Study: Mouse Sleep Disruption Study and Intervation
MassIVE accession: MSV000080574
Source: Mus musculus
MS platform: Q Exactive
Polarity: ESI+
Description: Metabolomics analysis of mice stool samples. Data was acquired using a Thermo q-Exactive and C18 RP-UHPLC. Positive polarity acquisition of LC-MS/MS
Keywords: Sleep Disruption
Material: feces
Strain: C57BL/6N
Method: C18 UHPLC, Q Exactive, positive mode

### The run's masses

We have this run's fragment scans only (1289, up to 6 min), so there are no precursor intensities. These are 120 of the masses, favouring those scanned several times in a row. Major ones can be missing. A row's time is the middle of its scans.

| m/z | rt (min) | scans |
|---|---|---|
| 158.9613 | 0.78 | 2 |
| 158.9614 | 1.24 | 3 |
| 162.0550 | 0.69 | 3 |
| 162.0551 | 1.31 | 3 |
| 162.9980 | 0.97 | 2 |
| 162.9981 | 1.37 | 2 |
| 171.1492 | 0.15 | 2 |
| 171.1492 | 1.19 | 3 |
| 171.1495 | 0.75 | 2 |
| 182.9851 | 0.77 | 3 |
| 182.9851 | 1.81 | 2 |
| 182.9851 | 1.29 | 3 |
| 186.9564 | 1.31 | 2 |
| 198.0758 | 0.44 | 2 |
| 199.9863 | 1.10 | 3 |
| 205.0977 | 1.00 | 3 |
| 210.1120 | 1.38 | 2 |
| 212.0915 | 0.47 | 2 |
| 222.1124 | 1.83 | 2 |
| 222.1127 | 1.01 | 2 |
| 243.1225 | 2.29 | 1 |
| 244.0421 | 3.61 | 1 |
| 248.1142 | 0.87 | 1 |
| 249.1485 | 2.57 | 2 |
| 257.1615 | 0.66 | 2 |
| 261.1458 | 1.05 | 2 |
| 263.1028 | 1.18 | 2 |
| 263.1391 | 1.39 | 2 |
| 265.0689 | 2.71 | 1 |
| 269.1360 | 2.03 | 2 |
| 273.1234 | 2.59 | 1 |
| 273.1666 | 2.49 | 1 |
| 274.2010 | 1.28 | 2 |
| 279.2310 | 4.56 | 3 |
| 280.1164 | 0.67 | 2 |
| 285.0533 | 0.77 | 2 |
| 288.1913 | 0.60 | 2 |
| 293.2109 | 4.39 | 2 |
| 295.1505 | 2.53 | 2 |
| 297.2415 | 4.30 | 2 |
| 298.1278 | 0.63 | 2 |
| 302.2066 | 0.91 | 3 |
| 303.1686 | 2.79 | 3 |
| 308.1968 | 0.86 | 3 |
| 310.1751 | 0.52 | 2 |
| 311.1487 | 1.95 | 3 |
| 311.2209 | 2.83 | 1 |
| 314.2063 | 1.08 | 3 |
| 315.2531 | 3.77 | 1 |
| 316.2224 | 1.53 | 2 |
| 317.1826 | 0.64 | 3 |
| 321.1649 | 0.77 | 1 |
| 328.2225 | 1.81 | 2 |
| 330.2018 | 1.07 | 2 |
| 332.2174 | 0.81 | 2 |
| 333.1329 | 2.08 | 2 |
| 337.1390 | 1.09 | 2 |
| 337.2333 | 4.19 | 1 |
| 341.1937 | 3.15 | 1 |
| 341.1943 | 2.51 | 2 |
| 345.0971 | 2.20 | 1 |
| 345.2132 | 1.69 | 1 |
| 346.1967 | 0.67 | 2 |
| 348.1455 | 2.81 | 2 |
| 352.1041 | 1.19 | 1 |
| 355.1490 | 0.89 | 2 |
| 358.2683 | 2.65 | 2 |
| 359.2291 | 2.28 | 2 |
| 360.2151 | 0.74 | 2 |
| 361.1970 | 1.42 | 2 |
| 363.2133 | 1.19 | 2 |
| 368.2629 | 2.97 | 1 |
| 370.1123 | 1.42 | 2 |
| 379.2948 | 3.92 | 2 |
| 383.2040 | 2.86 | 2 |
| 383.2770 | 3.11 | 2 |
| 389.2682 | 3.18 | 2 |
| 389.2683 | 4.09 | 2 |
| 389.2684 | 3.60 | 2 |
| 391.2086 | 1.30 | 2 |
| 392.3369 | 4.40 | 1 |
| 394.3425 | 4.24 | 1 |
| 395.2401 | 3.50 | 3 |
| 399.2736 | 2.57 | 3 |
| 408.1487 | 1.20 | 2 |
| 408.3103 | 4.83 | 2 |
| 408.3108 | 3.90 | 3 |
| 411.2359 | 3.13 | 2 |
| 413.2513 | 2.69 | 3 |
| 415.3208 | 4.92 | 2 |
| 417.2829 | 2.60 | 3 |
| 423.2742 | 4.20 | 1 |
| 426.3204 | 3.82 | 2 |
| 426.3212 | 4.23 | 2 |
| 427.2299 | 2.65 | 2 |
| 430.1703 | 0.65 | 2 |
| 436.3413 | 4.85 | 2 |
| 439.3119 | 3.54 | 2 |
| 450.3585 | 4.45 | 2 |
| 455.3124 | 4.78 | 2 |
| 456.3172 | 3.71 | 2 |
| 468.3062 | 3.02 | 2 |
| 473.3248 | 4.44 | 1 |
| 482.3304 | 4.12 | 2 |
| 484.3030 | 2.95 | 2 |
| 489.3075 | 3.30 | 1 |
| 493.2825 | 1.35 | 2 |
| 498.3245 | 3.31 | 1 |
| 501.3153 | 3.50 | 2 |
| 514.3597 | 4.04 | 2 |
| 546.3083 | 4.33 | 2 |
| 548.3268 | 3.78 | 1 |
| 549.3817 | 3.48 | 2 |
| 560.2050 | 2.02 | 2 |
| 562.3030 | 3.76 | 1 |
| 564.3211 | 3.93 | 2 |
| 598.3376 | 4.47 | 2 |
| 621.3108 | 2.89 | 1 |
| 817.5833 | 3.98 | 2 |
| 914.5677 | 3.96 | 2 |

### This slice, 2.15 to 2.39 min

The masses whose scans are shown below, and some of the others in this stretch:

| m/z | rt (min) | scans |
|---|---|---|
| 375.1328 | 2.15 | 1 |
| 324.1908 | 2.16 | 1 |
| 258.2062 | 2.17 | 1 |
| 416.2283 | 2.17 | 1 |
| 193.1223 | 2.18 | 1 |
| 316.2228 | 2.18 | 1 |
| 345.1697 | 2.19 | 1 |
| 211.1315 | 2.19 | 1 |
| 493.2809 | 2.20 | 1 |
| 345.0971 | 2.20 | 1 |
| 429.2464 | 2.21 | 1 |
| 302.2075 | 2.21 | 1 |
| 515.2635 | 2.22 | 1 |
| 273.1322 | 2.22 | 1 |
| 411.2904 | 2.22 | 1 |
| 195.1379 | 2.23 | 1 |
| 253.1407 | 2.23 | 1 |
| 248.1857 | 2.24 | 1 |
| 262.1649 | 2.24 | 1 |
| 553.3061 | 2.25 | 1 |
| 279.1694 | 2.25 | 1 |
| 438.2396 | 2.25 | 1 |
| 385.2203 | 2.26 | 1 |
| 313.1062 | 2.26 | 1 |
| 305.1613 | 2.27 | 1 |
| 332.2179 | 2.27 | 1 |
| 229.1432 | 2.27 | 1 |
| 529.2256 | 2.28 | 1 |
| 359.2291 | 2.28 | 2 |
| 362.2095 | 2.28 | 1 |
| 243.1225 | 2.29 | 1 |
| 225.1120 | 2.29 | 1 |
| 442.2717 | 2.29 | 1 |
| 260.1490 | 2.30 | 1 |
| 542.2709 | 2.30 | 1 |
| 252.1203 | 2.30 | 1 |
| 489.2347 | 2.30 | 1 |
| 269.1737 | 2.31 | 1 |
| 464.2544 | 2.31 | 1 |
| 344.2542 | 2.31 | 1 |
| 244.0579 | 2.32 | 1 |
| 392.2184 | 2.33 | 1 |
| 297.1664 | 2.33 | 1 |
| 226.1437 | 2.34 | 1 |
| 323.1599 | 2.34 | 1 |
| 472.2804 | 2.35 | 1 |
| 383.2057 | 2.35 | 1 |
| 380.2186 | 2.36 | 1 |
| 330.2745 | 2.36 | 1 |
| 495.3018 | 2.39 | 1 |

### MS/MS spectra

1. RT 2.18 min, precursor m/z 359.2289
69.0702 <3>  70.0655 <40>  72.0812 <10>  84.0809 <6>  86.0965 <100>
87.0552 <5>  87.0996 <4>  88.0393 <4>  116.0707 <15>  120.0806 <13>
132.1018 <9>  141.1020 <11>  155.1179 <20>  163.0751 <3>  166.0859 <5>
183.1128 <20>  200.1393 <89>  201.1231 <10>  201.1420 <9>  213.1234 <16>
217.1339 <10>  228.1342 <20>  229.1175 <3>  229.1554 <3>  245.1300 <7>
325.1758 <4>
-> Tentatively Asn-Leu-Ile, CCC(C)C(NC(=O)C(CC(C)C)NC(=O)C(N)CC(N)=O)C(=O)O or a related isomer (C16H30N4O5, [M+H]+). Confidence 0.52. Likely class: Polypeptides.
Annotated peaks:
- 245.1300 C14H17N2O2+
- 228.1342 C10H18N3O3+
- 217.1339 C13H17N2O+
- 213.1234 C10H17N2O3+
- 201.1231 C9H17N2O3+
- 200.1393 C9H18N3O2+
- 183.1128 C9H15N2O2+
- 166.0859 C9H12NO2+
- 155.1179 C8H15N2O+
- 141.1020 C7H13N2O+
- 132.1018 C6H14NO2+
- 120.0806 C8H10N+
- 116.0707 C5H10NO2+
- 87.0552 C3H7N2O+
- 86.0965 C5H12N+
- 84.0809 C5H10N+
- 72.0812 C4H10N+
- 70.0655 C4H8N+

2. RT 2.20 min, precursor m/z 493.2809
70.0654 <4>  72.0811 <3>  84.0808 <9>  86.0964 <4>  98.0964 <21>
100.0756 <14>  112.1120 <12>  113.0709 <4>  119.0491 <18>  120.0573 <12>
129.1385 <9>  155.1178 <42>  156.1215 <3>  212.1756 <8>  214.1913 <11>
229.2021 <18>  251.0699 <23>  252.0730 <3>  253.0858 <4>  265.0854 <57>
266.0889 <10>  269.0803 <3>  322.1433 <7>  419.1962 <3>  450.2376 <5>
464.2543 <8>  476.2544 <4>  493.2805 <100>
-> Tentatively O=C1C2c3cc(ccc3OC2c2ccc(O)cc2)C2CC(O)=NCCCN1CCCCNCCCN2 or a related isomer (C28H36N4O4, [M+H]+). Confidence 0.52. Likely class: 2-arylbenzofuran flavonoids.
Annotated peaks:
- 493.2805 C28H37N4O4+ (precursor)
- 476.2544 C28H34N3O4+ (NH3 lost)
- 464.2543 C27H34N3O4+ (CH3N lost)
- 450.2376 C26H32N3O4+ (C2H5N lost)
- 419.1962 C25H27N2O4+ (C3H10N2 lost)
- 322.1433 C20H20NO3+
- 265.0854 C17H13O3+
- 253.0858 C16H13O3+
- 251.0699 C16H11O3+
- 229.2021 C11H25N4O+
- 214.1913 C11H24N3O+
- 212.1756 C11H22N3O+
- 155.1178 C8H15N2O+
- 129.1385 C7H17N2+
- 120.0573 C8H8O+•
- 119.0491 C8H7O+
- 113.0709 C5H9N2O+
- 112.1120 C7H14N+
- 100.0756 C5H10NO+
- 98.0964 C6H12N+
- 86.0964 C5H12N+
- 84.0808 C5H10N+
- 72.0811 C4H10N+
- 70.0654 C4H8N+
Possible structures for C28H36N4O4 [M+H]+ (probability):
- O=C1C2c3cc(ccc3OC2c2ccc(O)cc2)C2CC(O)=NCCCN1CCCCNCCCN2 0.35
- O=C1CC2NCCCNCCCCN(CCCN1)C(=O)C=Cc1ccc(O)c(c1)Oc1ccc2cc1 0.12
- O=C1CC2NCCCNCCCCN(CCCN1)C(=O)C1c3c(cccc32)OC1c1ccc(O)cc1 0.11
- O=C1CC2NCCCCNCCCN(CCCN1)C(=O)C1c3cc2ccc3OC1c1ccc(O)cc1 0.06
- none of these 0.36

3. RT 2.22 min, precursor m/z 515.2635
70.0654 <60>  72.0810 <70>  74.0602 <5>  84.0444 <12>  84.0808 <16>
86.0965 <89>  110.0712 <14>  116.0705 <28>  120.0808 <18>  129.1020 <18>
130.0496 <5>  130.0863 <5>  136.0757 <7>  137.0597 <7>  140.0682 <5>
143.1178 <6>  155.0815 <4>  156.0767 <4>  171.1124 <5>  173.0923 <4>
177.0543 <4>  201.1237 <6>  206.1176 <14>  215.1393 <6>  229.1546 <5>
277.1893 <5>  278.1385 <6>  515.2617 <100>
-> Appears at about the same time as scan 2, and together they fit one molecule, C28H36N4O4, as [M+H]+ there and [M+Na]+ here. The ion is then C28H36N4NaO4+.
Annotated peaks:
- 515.2617 C28H36N4NaO4+ (precursor)
- 278.1385 C15H20NO4+
- 206.1176 C12H16NO2+
- 177.0543 C10H9O3+
- 173.0923 C7H13N2O3+
- 171.1124 C8H15N2O2+
- 156.0767 C6H10N3O2+
- 155.0815 C7H11N2O2+
- 143.1178 C7H15N2O+
- 140.0682 C5H11NNaO2+
- 137.0597 C8H9O2+
- 136.0757 C8H10NO+
- 130.0863 C6H12NO2+
- 130.0496 C5H8NO3+
- 129.1020 C6H13N2O+
- 120.0808 C8H10N+
- 116.0705 C5H10NO2+
- 110.0712 C5H8N3+
- 86.0965 C5H12N+
- 84.0808 C5H10N+
- 84.0444 C4H6NO+
- 74.0602 C3H8NO+
- 72.0810 C4H10N+
- 70.0654 C4H8N+

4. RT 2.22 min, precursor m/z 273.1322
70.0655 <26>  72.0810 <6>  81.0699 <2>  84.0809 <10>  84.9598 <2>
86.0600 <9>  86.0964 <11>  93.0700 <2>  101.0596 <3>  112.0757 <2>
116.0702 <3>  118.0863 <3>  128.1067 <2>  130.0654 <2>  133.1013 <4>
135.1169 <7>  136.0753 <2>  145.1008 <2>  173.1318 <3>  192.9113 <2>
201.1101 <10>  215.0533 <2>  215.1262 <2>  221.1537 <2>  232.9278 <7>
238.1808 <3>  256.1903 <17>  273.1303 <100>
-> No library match. No formula scored well. By mass alone: 145.1008 C11H13+, 135.1169 C10H15+, 133.1013 C10H13+, 130.0654 C9H8N+, 118.0863 C5H12NO2+, 116.0702 C5H10NO2+, 93.0700 C7H9+, 86.0964 C5H12N+, 86.0600 C4H8NO+, 84.0809 C5H10N+, 81.0699 C6H9+, 72.0810 C4H10N+, 70.0655 C4H8N+. Often a marker: 86.0964 (leucine or isoleucine immonium), 84.0809 (lysine or pipecolate immonium), 70.0655 (proline immonium); isomers are possible.

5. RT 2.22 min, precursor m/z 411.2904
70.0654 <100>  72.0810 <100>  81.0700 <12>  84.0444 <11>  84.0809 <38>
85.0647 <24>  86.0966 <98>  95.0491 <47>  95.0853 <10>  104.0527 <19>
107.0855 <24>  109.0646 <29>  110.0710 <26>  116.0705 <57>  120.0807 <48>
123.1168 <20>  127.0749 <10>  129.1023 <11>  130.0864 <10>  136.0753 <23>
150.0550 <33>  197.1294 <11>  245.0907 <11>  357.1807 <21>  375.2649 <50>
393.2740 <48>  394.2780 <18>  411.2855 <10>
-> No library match. No formula scored well. By mass alone: 123.1168 C9H15+, 120.0807 C8H10N+, 116.0705 C5H10NO2+, 107.0855 C8H11+, 95.0853 C7H11+, 86.0966 C5H12N+, 84.0809 C5H10N+, 84.0444 C4H6NO+, 81.0700 C6H9+, 72.0810 C4H10N+, 70.0654 C4H8N+. Often a marker: 120.0807 (phenylalanine immonium), 84.0809 (lysine or pipecolate immonium), 70.0654 (proline immonium); isomers are possible.

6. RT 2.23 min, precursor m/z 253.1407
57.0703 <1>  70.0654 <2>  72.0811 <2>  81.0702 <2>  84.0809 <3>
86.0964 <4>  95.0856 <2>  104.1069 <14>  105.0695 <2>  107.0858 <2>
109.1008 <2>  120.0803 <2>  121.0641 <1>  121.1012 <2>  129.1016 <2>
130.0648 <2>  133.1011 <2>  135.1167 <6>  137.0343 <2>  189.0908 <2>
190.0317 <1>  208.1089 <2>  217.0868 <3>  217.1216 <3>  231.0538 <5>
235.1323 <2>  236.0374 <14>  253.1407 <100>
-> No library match. No formula scored well. By mass alone: 130.0648 C9H8N+, 120.0803 C8H10N+, 109.1008 C8H13+, 104.1069 C5H14NO+, 95.0856 C7H11+, 86.0964 C5H12N+, 84.0809 C5H10N+, 81.0702 C6H9+, 72.0811 C4H10N+, 70.0654 C4H8N+, 57.0703 C4H9+. Often a marker: 104.1069 (choline), 86.0964 (leucine or isoleucine immonium), 84.0809 (lysine or pipecolate immonium); isomers are possible.

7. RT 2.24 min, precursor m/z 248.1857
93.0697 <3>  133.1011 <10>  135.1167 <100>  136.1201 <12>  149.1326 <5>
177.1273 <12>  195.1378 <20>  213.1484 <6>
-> Likely formula C12H22O4 ([M+NH4]+, ion C12H26NO4+). Confidence 0.99.
Annotated peaks:
- 213.1484 C12H21O3+ (H2O + NH3 lost)
- 195.1378 C12H19O2+ (2 H2O + NH3 lost)
- 177.1273 C12H17O+
- 149.1326 C11H17+
- 135.1167 C10H15+
- 133.1011 C10H13+

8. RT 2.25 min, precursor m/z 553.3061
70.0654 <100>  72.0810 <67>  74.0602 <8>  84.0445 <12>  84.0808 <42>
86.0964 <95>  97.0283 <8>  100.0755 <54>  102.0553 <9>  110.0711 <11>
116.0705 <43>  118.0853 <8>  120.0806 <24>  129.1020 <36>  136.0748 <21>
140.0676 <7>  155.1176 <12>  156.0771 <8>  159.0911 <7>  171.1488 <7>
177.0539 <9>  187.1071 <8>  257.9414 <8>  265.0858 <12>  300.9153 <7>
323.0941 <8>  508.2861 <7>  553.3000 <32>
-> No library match. No formula scored well. By mass alone: 159.0911 C10H11N2+, 120.0806 C8H10N+, 118.0853 C5H12NO2+, 116.0705 C5H10NO2+, 102.0553 C4H8NO2+, 86.0964 C5H12N+, 84.0808 C5H10N+, 84.0445 C4H6NO+, 74.0602 C3H8NO+, 72.0810 C4H10N+, 70.0654 C4H8N+. Often a marker: 120.0806 (phenylalanine immonium), 86.0964 (leucine or isoleucine immonium), 84.0808 (lysine or pipecolate immonium); isomers are possible.

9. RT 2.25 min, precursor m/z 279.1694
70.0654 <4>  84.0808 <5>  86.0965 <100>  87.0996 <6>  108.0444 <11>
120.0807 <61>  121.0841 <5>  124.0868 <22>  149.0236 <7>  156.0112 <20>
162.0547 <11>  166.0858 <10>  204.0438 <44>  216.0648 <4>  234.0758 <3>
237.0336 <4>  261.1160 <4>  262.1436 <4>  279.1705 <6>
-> Tentatively H-Ile-Phe, CCC(C)C(N)C(=O)NC(Cc1ccccc1)C(=O)O or a related isomer (C15H22N2O3, [M+H]+). Confidence 0.55. Likely class: Carboxylic acids and derivatives.
Annotated peaks:
- 279.1705 C15H23N2O3+ (precursor)
- 166.0858 C9H12NO2+
- 162.0547 C9H8NO2+
- 149.0236 C8H5O3+
- 120.0807 C8H10N+
- 108.0444 C6H6NO+
- 86.0965 C5H12N+
- 84.0808 C5H10N+
- 70.0654 C4H8N+
Possible structures for C15H22N2O3 [M+H]+ (probability):
- H-Ile-Phe, CCC(C)C(N)C(=O)NC(Cc1ccccc1)C(=O)O 0.26
- H-Leu-Phe-OH, CC(C)CC(N)C(=O)NC(Cc1ccccc1)C(=O)O 0.07
- none of these 0.67

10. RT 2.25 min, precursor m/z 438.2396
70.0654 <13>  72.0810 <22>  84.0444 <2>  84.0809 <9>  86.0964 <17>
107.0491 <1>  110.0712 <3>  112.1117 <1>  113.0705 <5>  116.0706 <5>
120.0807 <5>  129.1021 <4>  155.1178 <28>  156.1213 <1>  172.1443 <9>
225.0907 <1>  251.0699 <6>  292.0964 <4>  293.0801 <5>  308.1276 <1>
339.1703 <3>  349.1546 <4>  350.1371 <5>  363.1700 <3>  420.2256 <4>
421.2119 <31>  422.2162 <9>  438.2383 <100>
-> C25H31N3O4, [M+H]+: Lunarine or an isomer (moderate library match). O=C1CCC23C=CC(=O)NCCCCNCCCNC(=O)C=Cc4ccc(c2c4)OC3C1.
Annotated peaks:
- 438.2383 C25H32N3O4+ (precursor)
- 421.2119 C25H29N2O4+ (NH3 lost)
- 420.2256 C25H30N3O3+ (H2O lost)
- 363.1700 C22H23N2O3+ (C3H9NO lost)
- 350.1371 C21H20NO4+ (C4H12N2 lost)
- 349.1546 C21H21N2O3+ (C4H11NO lost)
- 339.1703 C20H23N2O3+ (C5H9NO lost)
- 293.0801 C18H13O4+
- 292.0964 C18H14NO3+
- 251.0699 C16H11O3+
- 225.0907 C15H13O2+
- 172.1443 C8H18N3O+
- 155.1178 C8H15N2O+
- 113.0705 C5H9N2O+
- 112.1117 C7H14N+
- 84.0809 C5H10N+
- 72.0810 C4H10N+
- 70.0654 C4H8N+

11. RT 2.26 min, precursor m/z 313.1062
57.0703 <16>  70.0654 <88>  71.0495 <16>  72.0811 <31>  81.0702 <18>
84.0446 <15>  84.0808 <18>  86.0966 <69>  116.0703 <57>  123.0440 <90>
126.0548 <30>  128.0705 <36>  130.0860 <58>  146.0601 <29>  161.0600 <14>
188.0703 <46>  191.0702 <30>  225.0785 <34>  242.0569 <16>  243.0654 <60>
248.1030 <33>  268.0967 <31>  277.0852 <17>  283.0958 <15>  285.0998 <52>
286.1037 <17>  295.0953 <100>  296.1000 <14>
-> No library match. Tentative formulas, best first: C13H18ClN4O3+ 0.19. Losses from the precursor: H2O to 295.0953, CH2O to 283.0958, 2 H2O to 277.0852. By mass alone: 116.0703 C5H10NO2+, 86.0966 C5H12N+, 84.0808 C5H10N+, 84.0446 C4H6NO+, 81.0702 C6H9+, 72.0811 C4H10N+, 71.0495 C4H7O+, 70.0654 C4H8N+, 57.0703 C4H9+. Often a marker: 86.0966 (leucine or isoleucine immonium), 84.0808 (lysine or pipecolate immonium), 84.0446 (glutamate or glutamine fragment); isomers are possible.

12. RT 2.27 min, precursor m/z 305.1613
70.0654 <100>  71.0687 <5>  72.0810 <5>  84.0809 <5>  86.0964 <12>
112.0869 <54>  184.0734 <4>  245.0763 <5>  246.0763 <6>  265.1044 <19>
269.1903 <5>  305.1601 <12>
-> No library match. Tentative formulas, best first: C15H21N4O3+ 0.21. By mass alone: 86.0964 C5H12N+, 72.0810 C4H10N+, 70.0654 C4H8N+. Often a marker: 70.0654 (proline immonium); isomers are possible.

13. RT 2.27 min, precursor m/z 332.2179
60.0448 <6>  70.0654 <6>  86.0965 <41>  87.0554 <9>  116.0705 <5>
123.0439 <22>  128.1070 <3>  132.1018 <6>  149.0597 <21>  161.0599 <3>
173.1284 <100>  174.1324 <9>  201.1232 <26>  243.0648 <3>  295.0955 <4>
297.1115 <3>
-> Likely formula C15H29N3O5 ([M+H]+, ion C15H30N3O5+). Confidence 0.95.
Annotated peaks:
- 201.1232 C9H17N2O3+
- 173.1284 C8H17N2O2+
- 149.0597 C9H9O2+
- 132.1018 C6H14NO2+
- 123.0439 C7H7O2+
- 116.0705 C5H10NO2+
- 87.0554 C3H7N2O+
- 86.0965 C5H12N+
- 70.0654 C4H8N+
- 60.0448 C2H6NO+
Possible structures for C15H29N3O5 [M+H]+ (probability):
- Ser-Ile-Ile, CCC(C)C(NC(=O)C(NC(=O)C(N)CO)C(C)CC)C(=O)O 0.16
- Ser-Ile-Leu, CCC(C)C(NC(=O)C(N)CO)C(=O)NC(CC(C)C)C(=O)O 0.10
- Ser-Leu-Leu, CC(C)CC(NC(=O)C(CC(C)C)NC(=O)C(N)CO)C(=O)O 0.04
- Ser-Leu-Ile, CCC(C)C(NC(=O)C(CC(C)C)NC(=O)C(N)CO)C(=O)O 0.04
- none of these 0.66

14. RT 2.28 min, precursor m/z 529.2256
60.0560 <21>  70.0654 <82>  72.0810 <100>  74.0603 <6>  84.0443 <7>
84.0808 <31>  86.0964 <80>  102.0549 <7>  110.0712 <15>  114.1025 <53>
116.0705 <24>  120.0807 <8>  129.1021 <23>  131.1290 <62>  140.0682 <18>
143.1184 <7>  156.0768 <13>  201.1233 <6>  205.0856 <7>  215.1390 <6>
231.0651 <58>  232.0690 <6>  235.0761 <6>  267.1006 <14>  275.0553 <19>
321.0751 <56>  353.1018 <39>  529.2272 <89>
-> Best ion formula, uncertain: C21H33N6O10+. This spectrum alone may not be enough to confirm it. Confidence 0.65.
Annotated peaks:
- 529.2272 C21H33N6O10+ (precursor)
- 235.0761 C16H11O2+
- 215.1390 C10H19N2O3+
- 205.0856 C12H13O3+
- 201.1233 C9H17N2O3+
- 156.0768 C6H10N3O2+
- 143.1184 C7H15N2O+
- 140.0682 C5H8N4O+•
- 131.1290 C5H15N4+
- 129.1021 C6H13N2O+
- 120.0807 C8H10N+
- 116.0705 C5H10NO2+
- 114.1025 C5H12N3+
- 110.0712 C5H8N3+
- 102.0549 C4H8NO2+
- 86.0964 C5H12N+
- 84.0808 C5H10N+
- 84.0443 C4H6NO+
- 74.0603 C3H8NO+
- 72.0810 C4H10N+
- 70.0654 C4H8N+
Possible structures for C21H32N6O10 [M+H]+ (probability):
- CC(=O)NC(C)C(=O)NC(CC(=O)O)C(=O)N1CCCC1C(=O)NCC(=O)NC(CCC(N)=O)C(=O)O (in silico) 0.12
- none of these 0.88

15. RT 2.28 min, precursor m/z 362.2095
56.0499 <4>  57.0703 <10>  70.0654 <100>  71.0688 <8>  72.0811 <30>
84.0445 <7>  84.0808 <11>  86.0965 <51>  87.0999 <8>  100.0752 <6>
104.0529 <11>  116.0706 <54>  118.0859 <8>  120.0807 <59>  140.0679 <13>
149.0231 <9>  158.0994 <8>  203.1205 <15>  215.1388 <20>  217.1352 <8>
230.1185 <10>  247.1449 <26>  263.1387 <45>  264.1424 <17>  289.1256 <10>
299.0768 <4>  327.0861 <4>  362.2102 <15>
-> Likely formula C19H27N3O4 ([M+H]+, ion C19H28N3O4+). Confidence 0.93. Likely class: Carboxylic acids and derivatives.
Annotated peaks:
- 362.2102 C19H28N3O4+ (precursor)
- 263.1387 C14H19N2O3+ (C5H9NO lost)
- 247.1449 C14H19N2O2+
- 230.1185 C14H16NO2+
- 215.1388 C10H19N2O3+
- 149.0231 C8H5O3+
- 120.0807 C8H10N+
- 118.0859 C5H12NO2+
- 116.0706 C5H10NO2+
- 100.0752 C5H10NO+
- 86.0965 C5H12N+
- 84.0808 C5H10N+
- 84.0445 C4H6NO+
- 72.0811 C4H10N+
- 70.0654 C4H8N+
- 57.0703 C4H9+
- 56.0499 C3H6N+
Possible structures for C19H27N3O4 [M+H]+ (probability):
- NCCCCC(=O)NC(Cc1ccccc1)C(=O)N1CCCC1C(=O)O (in silico) 0.17
- Val-Phe-Pro, CC(C)C(N)C(=O)NC(Cc1ccccc1)C(=O)N1CCCC1C(=O)O 0.04
- none of these 0.79

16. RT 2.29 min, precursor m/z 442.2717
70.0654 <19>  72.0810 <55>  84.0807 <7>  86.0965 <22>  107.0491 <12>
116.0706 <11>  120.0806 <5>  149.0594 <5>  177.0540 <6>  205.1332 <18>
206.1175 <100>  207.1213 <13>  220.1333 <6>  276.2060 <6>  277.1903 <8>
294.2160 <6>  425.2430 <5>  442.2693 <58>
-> Likely formula C25H35N3O4 ([M+H]+, ion C25H36N3O4+). Confidence 0.94.
Annotated peaks:
- 442.2693 C25H36N3O4+ (precursor)
- 425.2430 C25H33N2O4+ (NH3 lost)
- 294.2160 C16H28N3O2+
- 277.1903 C16H25N2O2+
- 276.2060 C16H26N3O+
- 220.1333 C13H18NO2+
- 206.1175 C12H16NO2+
- 205.1332 C12H17N2O+
- 177.0540 C10H9O3+
- 149.0594 C9H9O2+
- 120.0806 C8H10N+
- 116.0706 C5H10NO2+
- 107.0491 C7H7O+
- 86.0965 C5H12N+
- 84.0807 C5H10N+
- 72.0810 C4H10N+
- 70.0654 C4H8N+
Possible structures for C25H35N3O4 [M+H]+ (probability):
- NCCCCN(CCCNC(=O)CCc1ccc(O)cc1)C(=O)CCc1ccc(O)cc1 (in silico) 0.17
- O=C(CCc1ccc(O)cc1)NCCCCNCCCNC(=O)CCc1ccc(O)cc1 (in silico) 0.03
- none of these 0.80

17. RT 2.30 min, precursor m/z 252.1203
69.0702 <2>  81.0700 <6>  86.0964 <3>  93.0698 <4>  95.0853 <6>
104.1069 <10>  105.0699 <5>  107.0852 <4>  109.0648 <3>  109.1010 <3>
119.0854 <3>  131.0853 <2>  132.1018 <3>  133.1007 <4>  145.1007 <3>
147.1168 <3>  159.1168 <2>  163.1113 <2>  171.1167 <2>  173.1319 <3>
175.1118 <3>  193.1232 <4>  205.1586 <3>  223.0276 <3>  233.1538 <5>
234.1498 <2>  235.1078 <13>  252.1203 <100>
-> Likely formula C11H19NO4 ([M+Na]+, ion C11H19NNaO4+). Confidence 0.80. Likely class: Carboxylic acids and derivatives. Another ion of the same compound would help confirm this.
Annotated peaks:
- 252.1203 C11H19NNaO4+ (precursor)
- 163.1113 C11H15O+
- 133.1007 C10H13+
- 132.1018 C6H14NO2+
- 131.0853 C10H11+
- 119.0854 C9H11+
- 109.1010 C8H13+
- 109.0648 C7H9O+
- 107.0852 C8H11+
- 105.0699 C8H9+
- 104.1069 C5H14NO+
- 95.0853 C7H11+
- 93.0698 C7H9+
- 86.0964 C5H12N+
- 81.0700 C6H9+
- 69.0702 C5H9+

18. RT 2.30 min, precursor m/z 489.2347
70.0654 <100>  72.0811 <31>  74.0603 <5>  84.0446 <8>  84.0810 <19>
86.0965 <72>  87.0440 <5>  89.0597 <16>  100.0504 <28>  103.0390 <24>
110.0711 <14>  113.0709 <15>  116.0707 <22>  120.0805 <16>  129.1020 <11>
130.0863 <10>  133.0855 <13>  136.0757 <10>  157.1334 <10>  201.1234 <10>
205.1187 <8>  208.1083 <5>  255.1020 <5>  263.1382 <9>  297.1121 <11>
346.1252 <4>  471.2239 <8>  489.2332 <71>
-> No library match. Tentative formulas, best first: C24H33N4O7+ 0.16. By mass alone: 120.0805 C8H10N+, 116.0707 C5H10NO2+, 113.0709 C5H9N2O+, 103.0390 C4H7O3+, 89.0597 C4H9O2+, 86.0965 C5H12N+, 84.0810 C5H10N+, 84.0446 C4H6NO+, 72.0811 C4H10N+, 70.0654 C4H8N+. Often a marker: 120.0805 (phenylalanine immonium), 89.0597 (polyethylene glycol unit), 86.0965 (leucine or isoleucine immonium); isomers are possible.

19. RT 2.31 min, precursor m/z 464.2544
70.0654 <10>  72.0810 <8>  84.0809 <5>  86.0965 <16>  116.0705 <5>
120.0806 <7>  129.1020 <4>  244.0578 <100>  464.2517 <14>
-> Comes out with scan 16, and together they fit one molecule, C25H35N3O4, as [M+H]+ there and [M+Na]+ here. The ion is then C25H35N3NaO4+.
Annotated peaks:
- 464.2517 C25H35N3NaO4+ (precursor)
- 244.0578 C11H11NNaO4+
- 120.0806 C8H10N+
- 116.0705 C5H10NO2+
- 86.0965 C5H12N+
- 84.0809 C5H10N+
- 72.0810 C4H10N+
- 70.0654 C4H8N+

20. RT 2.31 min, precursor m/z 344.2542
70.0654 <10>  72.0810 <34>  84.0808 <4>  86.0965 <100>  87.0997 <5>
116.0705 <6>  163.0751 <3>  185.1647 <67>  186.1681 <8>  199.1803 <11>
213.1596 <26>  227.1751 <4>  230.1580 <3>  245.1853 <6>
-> Likely formula C17H33N3O4 ([M+H]+, ion C17H34N3O4+). Confidence 0.99. Likely class: Polypeptides.
Annotated peaks:
- 245.1853 C12H25N2O3+ (C5H9NO lost)
- 227.1751 C12H23N2O2+
- 213.1596 C11H21N2O2+
- 199.1803 C11H23N2O+
- 185.1647 C10H21N2O+
- 116.0705 C5H10NO2+
- 86.0965 C5H12N+
- 72.0810 C4H10N+
- 70.0654 C4H8N+
Possible structures for C17H33N3O4 [M+H]+ (probability):
- Val-Ile-Ile, CCC(C)C(NC(=O)C(NC(=O)C(N)C(C)C)C(C)CC)C(=O)O 0.06
- Val-Ile-Leu, CCC(C)C(NC(=O)C(N)C(C)C)C(=O)NC(CC(C)C)C(=O)O 0.04
- Val-Leu-Ile, CCC(C)C(NC(=O)C(CC(C)C)NC(=O)C(N)C(C)C)C(=O)O 0.03
- none of these 0.87

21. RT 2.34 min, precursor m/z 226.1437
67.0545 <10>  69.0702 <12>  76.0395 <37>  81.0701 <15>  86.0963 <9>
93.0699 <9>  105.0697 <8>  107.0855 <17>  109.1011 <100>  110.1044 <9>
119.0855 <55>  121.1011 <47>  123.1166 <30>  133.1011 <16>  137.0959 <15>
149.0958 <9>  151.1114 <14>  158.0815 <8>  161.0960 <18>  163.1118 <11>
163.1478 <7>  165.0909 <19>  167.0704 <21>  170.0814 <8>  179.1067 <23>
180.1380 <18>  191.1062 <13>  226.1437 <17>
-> Composition C12H20NO3+; not identified further. Confidence 1.00. Likely class: Carboxylic acids and derivatives.
Annotated peaks:
- 226.1437 C12H20NO3+ (precursor)
- 191.1062 C12H15O2+ (H2O + NH3 lost)
- 180.1380 C11H18NO+ (CH2O2 lost)
- 179.1067 C11H15O2+ (CH5NO lost)
- 170.0814 C8H12NO3+ (C4H8 lost)
- 167.0704 C9H11O3+ (C3H9N lost)
- 165.0909 C10H13O2+ (C2H7NO lost)
- 163.1118 C11H15O+ (CH5NO2 lost)
- 161.0960 C11H13O+
- 158.0815 C7H12NO3+ (C5H8 lost)
- 151.1114 C10H15O+ (C2H5NO2 lost)
- 149.0958 C10H13O+ (C2H7NO2 lost)
- 137.0959 C9H13O+ (C3H7NO2 lost)
- 133.1011 C10H13+ (C2H7NO3 lost)
- 123.1166 C9H15+
- 121.1011 C9H13+
- 119.0855 C9H11+
- 109.1011 C8H13+
- 107.0855 C8H11+
- 105.0697 C8H9+
- 93.0699 C7H9+
- 86.0963 C5H12N+
- 81.0701 C6H9+
- 76.0395 C2H6NO2+
- 69.0702 C5H9+
- 67.0545 C5H7+
Possible structures for C12H19NO3 [M+H]+ (probability):
- 2-(3,7-dimethylocta-2,6-dienoylamino)acetic acid, CC(C)=CCCC(C)=CC(=O)NCC(=O)O (in silico) 0.12
- (2-amino-2-oxoethyl) 3,7-dimethylocta-2,6-dienoate, CC(C)=CCCC(C)=CC(=O)OCC(N)=O 0.03
- 2-(2-aminoacetyl)-3,7-dimethylocta-2,6-dienoic acid, CC(C)=CCCC(C)=C(C(=O)O)C(=O)CN 0.03
- none of these 0.82

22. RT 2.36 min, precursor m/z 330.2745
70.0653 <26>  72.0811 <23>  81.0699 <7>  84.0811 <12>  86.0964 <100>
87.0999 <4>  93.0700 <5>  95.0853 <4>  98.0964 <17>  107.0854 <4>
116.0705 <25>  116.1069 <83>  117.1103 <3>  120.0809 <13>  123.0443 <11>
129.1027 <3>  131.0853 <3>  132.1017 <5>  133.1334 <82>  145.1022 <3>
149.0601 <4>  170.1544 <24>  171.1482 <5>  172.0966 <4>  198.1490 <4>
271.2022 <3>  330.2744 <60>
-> Likely formula C17H35N3O3 ([M+H]+, ion C17H36N3O3+). Confidence 0.94. Likely class: Carboxylic acids and derivatives.
Annotated peaks:
- 330.2744 C17H36N3O3+ (precursor)
- 171.1482 C9H19N2O+
- 170.1544 C10H20NO+
- 149.0601 C9H9O2+
- 133.1334 C6H17N2O+
- 132.1017 C6H14NO2+
- 123.0443 C7H7O2+
- 120.0809 C8H10N+
- 116.1069 C6H14NO+
- 116.0705 C5H10NO2+
- 98.0964 C6H12N+
- 95.0853 C7H11+
- 93.0700 C7H9+
- 86.0964 C5H12N+
- 84.0811 C5H10N+
- 81.0699 C6H9+
- 72.0811 C4H10N+
- 70.0653 C4H8N+

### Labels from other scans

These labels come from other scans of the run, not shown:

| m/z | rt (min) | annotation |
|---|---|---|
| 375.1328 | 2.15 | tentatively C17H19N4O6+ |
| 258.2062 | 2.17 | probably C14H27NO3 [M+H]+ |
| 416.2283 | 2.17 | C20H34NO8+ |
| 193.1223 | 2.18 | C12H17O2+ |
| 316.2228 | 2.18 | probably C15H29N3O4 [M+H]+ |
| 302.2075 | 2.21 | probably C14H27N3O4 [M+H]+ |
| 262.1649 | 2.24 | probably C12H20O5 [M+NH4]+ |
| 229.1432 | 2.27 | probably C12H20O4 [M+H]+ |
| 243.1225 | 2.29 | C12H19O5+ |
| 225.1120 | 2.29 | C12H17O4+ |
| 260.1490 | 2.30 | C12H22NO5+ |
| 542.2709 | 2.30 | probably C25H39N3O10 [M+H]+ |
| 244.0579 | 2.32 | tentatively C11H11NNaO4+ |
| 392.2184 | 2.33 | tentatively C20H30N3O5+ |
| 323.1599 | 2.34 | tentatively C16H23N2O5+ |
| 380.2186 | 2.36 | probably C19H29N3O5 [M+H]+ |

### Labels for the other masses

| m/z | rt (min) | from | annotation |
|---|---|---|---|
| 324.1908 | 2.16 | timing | probably [M+Na]+ of the molecule that gives 302.2075 (C14H27N3O4) |
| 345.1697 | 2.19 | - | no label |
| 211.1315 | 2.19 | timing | probably [M+H-H2O]+ of the molecule that gives 229.1432 (C12H20O4) |
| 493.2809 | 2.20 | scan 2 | tentatively O=C1C2c3cc(ccc3OC2c2ccc(O)cc2)C2CC(O)=NCCCN1CCCCNCCCN2 or an isomer, C28H36N4O4 [M+H]+ |
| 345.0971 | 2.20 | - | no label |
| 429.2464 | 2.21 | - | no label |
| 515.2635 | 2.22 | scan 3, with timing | probably [M+Na]+ of the molecule that gives 493.2809 (C28H36N4O4) |
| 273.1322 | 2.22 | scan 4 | no label |
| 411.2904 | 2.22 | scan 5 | no label |
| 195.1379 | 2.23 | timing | probably [M+H-2H2O]+ of the molecule that gives 248.1857 (C12H22O4) |
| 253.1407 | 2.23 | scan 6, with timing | probably [M+Na]+ of the molecule that gives 248.1857 (C12H22O4) |
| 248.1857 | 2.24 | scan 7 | probably C12H22O4 [M+NH4]+ |
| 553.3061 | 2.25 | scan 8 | no label |
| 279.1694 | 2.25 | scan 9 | tentatively H-Ile-Phe or an isomer, C15H22N2O3 [M+H]+ |
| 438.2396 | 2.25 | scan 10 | tentatively Lunarine or an isomer, C25H31N3O4 [M+H]+ |
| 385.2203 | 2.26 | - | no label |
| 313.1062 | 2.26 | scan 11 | no label |
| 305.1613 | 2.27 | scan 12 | no label |
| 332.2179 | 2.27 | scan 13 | probably C15H29N3O5 [M+H]+ |
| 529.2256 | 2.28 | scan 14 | tentatively C21H33N6O10+ |
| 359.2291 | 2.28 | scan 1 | tentatively Asn-Leu-Ile or an isomer, C16H30N4O5 [M+H]+ |
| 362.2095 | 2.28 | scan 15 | probably C19H27N3O4 [M+H]+ |
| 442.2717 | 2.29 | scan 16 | probably C25H35N3O4 [M+H]+ |
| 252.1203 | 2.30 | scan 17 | probably C11H19NO4 [M+Na]+ |
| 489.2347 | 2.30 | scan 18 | no label |
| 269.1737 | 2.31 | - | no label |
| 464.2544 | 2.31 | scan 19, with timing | probably [M+Na]+ of the molecule that gives 442.2717 (C25H35N3O4) |
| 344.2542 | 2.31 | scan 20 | probably C17H33N3O4 [M+H]+ |
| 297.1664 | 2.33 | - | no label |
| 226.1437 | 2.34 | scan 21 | C12H20NO3+ |
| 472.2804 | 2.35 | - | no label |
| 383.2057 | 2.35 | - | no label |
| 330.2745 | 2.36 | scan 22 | probably C17H35N3O3 [M+H]+ |
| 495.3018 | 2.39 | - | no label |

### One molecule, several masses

- At 2.20 min, 2 masses probably come from one molecule, tentatively O=C1C2c3cc(ccc3OC2c2ccc(O)cc2)C2CC(O)=NCCCN1CCCCNCCCN2 or an isomer (C28H36N4O4): 493.2809 [M+H]+ and 515.2635 [M+Na]+.
- At 2.21 min, 2 masses probably come from one molecule, C14H27N3O4: 302.2075 [M+H]+ and 324.1908 [M+Na]+.
- At 2.24 min, 3 masses probably come from one molecule, C12H22O4: 248.1857 [M+NH4]+, 253.1407 [M+Na]+ and 195.1379 [M+H-2H2O]+.
- At 2.27 min, 2 masses probably come from one molecule, C12H20O4: 229.1432 [M+H]+ and 211.1315 [M+H-H2O]+.
- At 2.29 min, 2 masses probably come from one molecule, C25H35N3O4: 442.2717 [M+H]+ and 464.2544 [M+Na]+.